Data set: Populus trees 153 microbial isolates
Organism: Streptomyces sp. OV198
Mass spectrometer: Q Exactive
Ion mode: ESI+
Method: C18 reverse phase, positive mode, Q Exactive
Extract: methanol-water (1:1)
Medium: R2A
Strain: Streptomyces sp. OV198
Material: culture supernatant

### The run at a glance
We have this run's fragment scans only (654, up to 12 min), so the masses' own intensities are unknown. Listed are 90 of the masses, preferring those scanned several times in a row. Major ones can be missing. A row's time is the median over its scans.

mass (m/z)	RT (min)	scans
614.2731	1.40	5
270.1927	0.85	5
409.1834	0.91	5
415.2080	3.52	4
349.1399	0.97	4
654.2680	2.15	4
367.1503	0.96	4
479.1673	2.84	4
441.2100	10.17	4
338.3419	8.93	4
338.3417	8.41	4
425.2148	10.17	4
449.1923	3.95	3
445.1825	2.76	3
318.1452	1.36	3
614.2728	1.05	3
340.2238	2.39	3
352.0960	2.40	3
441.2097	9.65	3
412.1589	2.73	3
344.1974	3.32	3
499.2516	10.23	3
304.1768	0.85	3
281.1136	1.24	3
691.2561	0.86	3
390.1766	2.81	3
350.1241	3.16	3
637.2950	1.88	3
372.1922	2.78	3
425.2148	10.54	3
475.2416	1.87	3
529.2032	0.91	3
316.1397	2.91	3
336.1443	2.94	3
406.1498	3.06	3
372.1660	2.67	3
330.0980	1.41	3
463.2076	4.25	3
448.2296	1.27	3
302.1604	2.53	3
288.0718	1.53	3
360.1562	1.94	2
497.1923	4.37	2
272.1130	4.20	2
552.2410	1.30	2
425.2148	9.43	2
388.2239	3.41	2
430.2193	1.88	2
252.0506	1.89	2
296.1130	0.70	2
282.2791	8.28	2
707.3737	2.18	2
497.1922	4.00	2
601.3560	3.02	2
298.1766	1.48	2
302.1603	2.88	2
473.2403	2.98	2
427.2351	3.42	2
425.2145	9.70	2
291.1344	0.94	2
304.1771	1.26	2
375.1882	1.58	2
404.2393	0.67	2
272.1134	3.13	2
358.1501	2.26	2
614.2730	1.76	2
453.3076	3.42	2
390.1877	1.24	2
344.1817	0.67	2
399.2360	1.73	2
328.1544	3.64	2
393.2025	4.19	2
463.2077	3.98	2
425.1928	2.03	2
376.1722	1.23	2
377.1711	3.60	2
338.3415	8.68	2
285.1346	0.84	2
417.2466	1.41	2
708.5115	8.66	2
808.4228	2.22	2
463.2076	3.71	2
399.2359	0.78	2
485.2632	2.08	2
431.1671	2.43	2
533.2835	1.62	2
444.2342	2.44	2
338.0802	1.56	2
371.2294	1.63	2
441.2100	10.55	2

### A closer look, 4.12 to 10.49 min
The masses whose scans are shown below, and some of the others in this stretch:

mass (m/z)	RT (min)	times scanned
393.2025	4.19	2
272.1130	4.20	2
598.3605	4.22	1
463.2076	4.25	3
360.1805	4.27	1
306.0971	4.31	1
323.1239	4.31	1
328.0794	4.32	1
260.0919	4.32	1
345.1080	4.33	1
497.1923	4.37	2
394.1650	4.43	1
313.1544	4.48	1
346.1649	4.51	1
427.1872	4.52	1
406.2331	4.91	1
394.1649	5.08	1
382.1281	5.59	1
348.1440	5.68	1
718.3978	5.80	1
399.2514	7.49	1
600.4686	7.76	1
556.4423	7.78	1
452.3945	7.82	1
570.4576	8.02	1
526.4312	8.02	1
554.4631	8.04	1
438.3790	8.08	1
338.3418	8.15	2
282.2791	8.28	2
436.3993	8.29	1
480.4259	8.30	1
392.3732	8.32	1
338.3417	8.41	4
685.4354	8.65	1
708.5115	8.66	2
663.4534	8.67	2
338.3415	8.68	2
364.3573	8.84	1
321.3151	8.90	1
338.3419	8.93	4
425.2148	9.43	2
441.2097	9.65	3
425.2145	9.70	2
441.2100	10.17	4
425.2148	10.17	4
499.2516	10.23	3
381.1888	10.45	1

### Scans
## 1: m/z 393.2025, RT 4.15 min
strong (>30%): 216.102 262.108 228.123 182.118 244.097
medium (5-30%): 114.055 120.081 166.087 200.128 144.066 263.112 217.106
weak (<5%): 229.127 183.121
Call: C20H29N2O6+; most likely C20H28N2O6 as [M+H]+. No structure assigned. Estimated probability 0.99. Class: Carboxylic acids and derivatives.
Assigned peaks:
114.055 C5H8NO2+
144.066 C6H10NO3+
166.087 C9H12NO2+
182.118 C10H16NO2+
200.128 C10H18NO3+
216.102 C13H14NO2+
228.123 C11H18NO4+
244.097 C14H14NO3+
262.108 C14H16NO4+

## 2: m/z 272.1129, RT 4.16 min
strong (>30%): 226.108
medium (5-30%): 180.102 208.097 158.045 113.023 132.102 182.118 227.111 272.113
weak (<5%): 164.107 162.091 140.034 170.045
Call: C12H18NO6+; most likely C12H17NO6 as [M+H]+. No structure assigned. Estimated probability 0.95. Class: Carboxylic acids and derivatives.
Assigned peaks:
113.023 C5H5O3+
132.102 C6H14NO2+
158.045 C6H8NO4+
164.107 C10H14NO+
180.102 C10H14NO2+
182.118 C10H16NO2+
208.097 C11H14NO3+
226.108 C11H16NO4+
272.113 precursor

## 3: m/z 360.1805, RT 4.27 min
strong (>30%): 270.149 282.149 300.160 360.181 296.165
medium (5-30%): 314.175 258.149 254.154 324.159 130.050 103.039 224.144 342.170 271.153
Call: C20H26NO5+; most likely C20H25NO5 as [M+H]+. No structure assigned. Estimated probability 0.77.
Assigned peaks:
103.039 C4H7O3+
130.050 C5H8NO3+
224.144 C16H18N+
254.154 C17H20NO+
258.149 C16H20NO2+
270.149 C17H20NO2+
282.149 C18H20NO2+
296.165 C19H22NO2+
300.160 C18H22NO3+
314.175 C19H24NO3+
324.159 C20H22NO3+
342.170 C20H24NO4+
360.181 precursor

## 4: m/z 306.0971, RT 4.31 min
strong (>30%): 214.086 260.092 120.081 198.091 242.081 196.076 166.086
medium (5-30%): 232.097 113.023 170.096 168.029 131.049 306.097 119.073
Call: The ion is C15H16NO6+. Estimated probability 1.00. Class: Carboxylic acids and derivatives.
Assigned peaks:
113.023 C5H5O3+
131.049 C9H7O+
166.086 C9H12NO2+
168.029 C7H6NO4+
170.096 C12H12N+
196.076 C13H10NO+
198.091 C13H12NO+
214.086 C13H12NO2+
232.097 C13H14NO3+
242.081 C14H12NO3+
260.092 C14H14NO4+
306.097 precursor

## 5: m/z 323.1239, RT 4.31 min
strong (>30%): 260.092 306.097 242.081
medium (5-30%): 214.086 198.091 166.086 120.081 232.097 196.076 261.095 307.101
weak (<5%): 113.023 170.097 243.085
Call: The ion is C15H19N2O6+. Estimated probability 1.00. Class: Carboxylic acids and derivatives.
Assigned peaks:
113.023 C5H5O3+
166.086 C9H12NO2+
170.097 C12H12N+
196.076 C13H10NO+
198.091 C13H12NO+
214.086 C13H12NO2+
232.097 C13H14NO3+
242.081 C14H12NO3+
260.092 C14H14NO4+
306.097 C15H16NO6+

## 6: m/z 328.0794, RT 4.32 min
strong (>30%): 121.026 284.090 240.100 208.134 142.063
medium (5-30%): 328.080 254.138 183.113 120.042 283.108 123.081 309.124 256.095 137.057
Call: The ion is C15H15NNaO6+. This ion alone may not settle the call. Estimated probability 0.91.
Assigned peaks:
120.042 C5H7NNaO+
121.026 C5H6NaO2+
123.081 C8H11O+
137.057 C6H10NaO2+
142.063 C8H9NNa+
240.100 C13H15NNaO2+
256.095 C13H15NNaO3+
284.090 C14H15NNaO4+
328.080 precursor

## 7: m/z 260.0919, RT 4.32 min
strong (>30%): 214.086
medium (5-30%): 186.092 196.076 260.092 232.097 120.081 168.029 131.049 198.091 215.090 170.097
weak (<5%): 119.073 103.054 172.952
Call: The ion is C14H14NO4+. Estimated probability 1.00. Class: Carboxylic acids and derivatives.
Assigned peaks:
103.054 C8H7+
131.049 C9H7O+
168.029 C7H6NO4+
170.097 C12H12N+
186.092 C12H12NO+
196.076 C13H10NO+
198.091 C13H12NO+
214.086 C13H12NO2+
232.097 C13H14NO3+
260.092 precursor

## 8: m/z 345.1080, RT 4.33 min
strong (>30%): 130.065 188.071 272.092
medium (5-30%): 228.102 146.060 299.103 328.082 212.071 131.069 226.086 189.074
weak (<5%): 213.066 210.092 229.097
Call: C17H17N2O6+; most likely C17H16N2O6 as [M+H]+. No structure assigned. Estimated probability 0.99.
Assigned peaks:
130.065 C9H8N+
146.060 C9H8NO+
188.071 C11H10NO2+
210.092 C14H12NO+
212.071 C13H10NO2+
213.066 C12H9N2O2+
226.086 C14H12NO2+
228.102 C14H14NO2+
229.097 C13H13N2O2+
272.092 C15H14NO4+
299.103 C16H15N2O4+
328.082 C17H14NO6+

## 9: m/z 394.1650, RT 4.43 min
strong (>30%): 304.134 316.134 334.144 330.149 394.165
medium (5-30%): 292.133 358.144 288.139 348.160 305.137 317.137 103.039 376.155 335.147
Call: C23H24NO5+; most likely C23H23NO5 as [M+H]+. No structure assigned. Estimated probability 0.73.
Assigned peaks:
103.039 C4H7O3+
288.139 C20H18NO+
292.133 C19H18NO2+
304.134 C20H18NO2+
316.134 C21H18NO2+
330.149 C22H20NO2+
334.144 C21H20NO3+
348.160 C22H22NO3+
358.144 C23H20NO3+
376.155 C23H22NO4+
394.165 precursor

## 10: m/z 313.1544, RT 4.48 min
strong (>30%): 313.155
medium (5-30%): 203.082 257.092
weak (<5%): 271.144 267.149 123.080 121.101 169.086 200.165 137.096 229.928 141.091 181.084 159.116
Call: C18H21N2O3+; most likely C18H20N2O3 as [M+H]+. No structure assigned. Estimated probability 0.82.
Assigned peaks:
121.101 C9H13+
123.080 C8H11O+
137.096 C9H13O+
141.091 C8H13O2+
159.116 C12H15+
169.086 C9H13O3+
203.082 C11H11N2O2+
257.092 C14H13N2O3+
267.149 C17H19N2O+
271.144 C16H19N2O2+
313.155 precursor

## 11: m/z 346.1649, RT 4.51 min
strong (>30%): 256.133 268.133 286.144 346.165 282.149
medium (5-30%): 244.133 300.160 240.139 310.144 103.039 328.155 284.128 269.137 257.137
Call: C19H24NO5+; most likely C19H23NO5 as [M+H]+. No structure assigned. Estimated probability 0.89.
Assigned peaks:
103.039 C4H7O3+
240.139 C16H18NO+
244.133 C15H18NO2+
256.133 C16H18NO2+
268.133 C17H18NO2+
282.149 C18H20NO2+
284.128 C17H18NO3+
286.144 C17H20NO3+
300.160 C18H22NO3+
310.144 C19H20NO3+
328.155 C19H22NO4+
346.165 precursor

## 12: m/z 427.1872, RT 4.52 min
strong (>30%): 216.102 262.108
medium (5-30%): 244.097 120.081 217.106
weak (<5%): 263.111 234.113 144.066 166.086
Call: C23H27N2O6+; most likely C23H26N2O6 as [M+H]+. No structure assigned. Estimated probability 0.99. Class: Carboxylic acids and derivatives.
Assigned peaks:
216.102 C13H14NO2+
244.097 C14H14NO3+
262.108 C14H16NO4+
Candidates for C23H26N2O6 [M+H]+, with the chance of each:
O=C(CCCC(=O)NC(Cc1ccccc1)C(=O)O)NC(Cc1ccccc1)C(=O)O (in silico) (0.12)
other (0.88)

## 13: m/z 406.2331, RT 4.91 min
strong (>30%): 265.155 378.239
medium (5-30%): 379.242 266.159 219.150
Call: Neutral losses: CO to 378.239. Ranked ion formulas (unconfirmed): C21H32N3O5+, score 0.54. Top candidate: [M+H]+ of C21H31N3O5. Assuming C21H32N3O5+: fragments: 378.239 C20H32N3O4+, 265.155 C14H21N2O3+, 219.150 C13H19N2O+. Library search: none.

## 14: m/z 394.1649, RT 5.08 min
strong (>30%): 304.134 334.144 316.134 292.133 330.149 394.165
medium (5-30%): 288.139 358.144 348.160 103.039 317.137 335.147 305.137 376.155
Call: C23H24NO5+; most likely C23H23NO5 as [M+H]+. No structure assigned. Estimated probability 0.73.
Assigned peaks:
103.039 C4H7O3+
288.139 C20H18NO+
292.133 C19H18NO2+
304.134 C20H18NO2+
316.134 C21H18NO2+
330.149 C22H20NO2+
334.144 C21H20NO3+
348.160 C22H22NO3+
358.144 C23H20NO3+
376.155 C23H22NO4+
394.165 precursor

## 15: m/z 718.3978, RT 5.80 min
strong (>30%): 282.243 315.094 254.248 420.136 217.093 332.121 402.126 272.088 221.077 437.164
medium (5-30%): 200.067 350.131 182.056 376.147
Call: No formula scored well. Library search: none.

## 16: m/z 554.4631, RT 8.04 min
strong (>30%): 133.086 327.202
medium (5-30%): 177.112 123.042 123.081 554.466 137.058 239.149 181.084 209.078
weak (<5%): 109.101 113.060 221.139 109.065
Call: By mass alone: 133.086 C6H13O3+, 123.081 C8H11O+. Possible markers: 133.086 (polyethylene glycol unit). No formula scored well. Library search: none.

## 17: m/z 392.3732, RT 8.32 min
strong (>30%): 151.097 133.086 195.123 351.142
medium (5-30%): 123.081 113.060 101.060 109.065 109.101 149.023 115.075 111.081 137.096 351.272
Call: Best ion formula, uncertain: C22H50NO4+. Estimated probability 0.68.
Assigned peaks:
101.060 C5H9O2+
109.065 C7H9O+
109.101 C8H13+
111.081 C7H11O+
113.060 C6H9O2+
115.075 C6H11O2+
123.081 C8H11O+
137.096 C9H13O+
151.097 C6H15O4+
Candidates for C22H46O4 [M+NH4]+, with the chance of each:
2-[2-(2-hexadecoxyethoxy)ethoxy]ethanol, CCCCCCCCCCCCCCCCOCCOCCOCCO (0.32)
other (0.68)

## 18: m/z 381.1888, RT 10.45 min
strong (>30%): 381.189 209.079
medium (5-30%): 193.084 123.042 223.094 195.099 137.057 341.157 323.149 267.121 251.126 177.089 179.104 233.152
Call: C18H30NaO7+; most likely C18H30O7 as [M+Na]+. No structure assigned. Estimated probability 0.81.
Assigned peaks:
123.042 C5H8NaO2+
137.057 C6H10NaO2+
177.089 C9H14NaO2+
179.104 C9H16NaO2+
193.084 C9H14NaO3+
195.099 C9H16NaO3+
209.079 C9H14NaO4+
223.094 C10H16NaO4+
233.152 C13H22NaO2+
251.126 C12H20NaO4+
267.121 C12H20NaO5+
341.157 C15H26NaO7+
381.189 precursor

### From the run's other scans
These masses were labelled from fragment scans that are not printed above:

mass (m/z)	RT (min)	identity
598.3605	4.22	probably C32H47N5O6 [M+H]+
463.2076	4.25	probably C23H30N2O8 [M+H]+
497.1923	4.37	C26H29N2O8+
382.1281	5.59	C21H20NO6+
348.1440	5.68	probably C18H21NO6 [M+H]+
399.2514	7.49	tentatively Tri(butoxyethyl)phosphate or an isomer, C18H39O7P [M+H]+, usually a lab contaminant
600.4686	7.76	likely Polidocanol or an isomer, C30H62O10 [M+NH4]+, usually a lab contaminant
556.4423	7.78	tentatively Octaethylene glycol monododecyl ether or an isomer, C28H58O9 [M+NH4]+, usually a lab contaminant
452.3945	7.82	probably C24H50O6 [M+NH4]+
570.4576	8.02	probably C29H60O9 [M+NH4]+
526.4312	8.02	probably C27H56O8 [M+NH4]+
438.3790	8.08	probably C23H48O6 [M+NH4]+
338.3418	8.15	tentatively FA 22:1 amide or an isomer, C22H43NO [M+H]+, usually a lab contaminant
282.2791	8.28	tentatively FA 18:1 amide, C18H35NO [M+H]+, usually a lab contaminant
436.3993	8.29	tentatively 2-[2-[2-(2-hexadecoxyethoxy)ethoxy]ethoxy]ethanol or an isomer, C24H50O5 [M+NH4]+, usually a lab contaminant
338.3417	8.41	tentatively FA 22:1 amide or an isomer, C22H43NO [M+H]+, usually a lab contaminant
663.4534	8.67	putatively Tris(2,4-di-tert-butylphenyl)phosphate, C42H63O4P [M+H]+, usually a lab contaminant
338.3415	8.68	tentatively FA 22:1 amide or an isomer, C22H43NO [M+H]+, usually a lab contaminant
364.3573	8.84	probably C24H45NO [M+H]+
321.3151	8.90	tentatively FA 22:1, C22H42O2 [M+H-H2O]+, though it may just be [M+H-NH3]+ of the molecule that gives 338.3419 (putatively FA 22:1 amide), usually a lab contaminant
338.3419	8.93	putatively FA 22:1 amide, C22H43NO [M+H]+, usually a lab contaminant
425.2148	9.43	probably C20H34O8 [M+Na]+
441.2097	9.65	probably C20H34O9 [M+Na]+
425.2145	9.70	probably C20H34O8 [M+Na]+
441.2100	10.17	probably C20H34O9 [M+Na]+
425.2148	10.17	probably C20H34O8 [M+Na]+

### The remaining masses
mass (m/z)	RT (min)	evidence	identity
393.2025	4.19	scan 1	probably C20H28N2O6 [M+H]+
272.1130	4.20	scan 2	probably C12H17NO6 [M+H]+
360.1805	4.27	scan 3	probably C20H25NO5 [M+H]+
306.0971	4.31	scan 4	C15H16NO6+
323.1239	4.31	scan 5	C15H19N2O6+
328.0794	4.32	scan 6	probably C15H15NNaO6+
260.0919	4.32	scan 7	C14H14NO4+
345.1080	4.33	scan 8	probably C17H16N2O6 [M+H]+
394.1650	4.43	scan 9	probably C23H23NO5 [M+H]+
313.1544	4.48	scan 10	probably C18H20N2O3 [M+H]+
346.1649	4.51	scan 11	probably C19H23NO5 [M+H]+
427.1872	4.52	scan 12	probably C23H26N2O6 [M+H]+
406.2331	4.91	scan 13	not assigned
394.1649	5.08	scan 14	probably C23H23NO5 [M+H]+
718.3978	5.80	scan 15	not assigned
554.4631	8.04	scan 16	not assigned
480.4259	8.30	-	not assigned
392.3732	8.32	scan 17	tentatively C22H50NO4+
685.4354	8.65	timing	probably [M+Na]+ of the molecule that gives 663.4534 (putatively Tris(2,4-di-tert-butylphenyl)phosphate), usually a lab contaminant
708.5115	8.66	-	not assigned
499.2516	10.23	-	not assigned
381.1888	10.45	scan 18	probably C18H30O7 [M+Na]+

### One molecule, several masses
- At 8.67 min, 2 masses probably come from one molecule, putatively Tris(2,4-di-tert-butylphenyl)phosphate (C42H63O4P), usually a lab contaminant: 663.4534 [M+H]+ and 685.4354 [M+Na]+.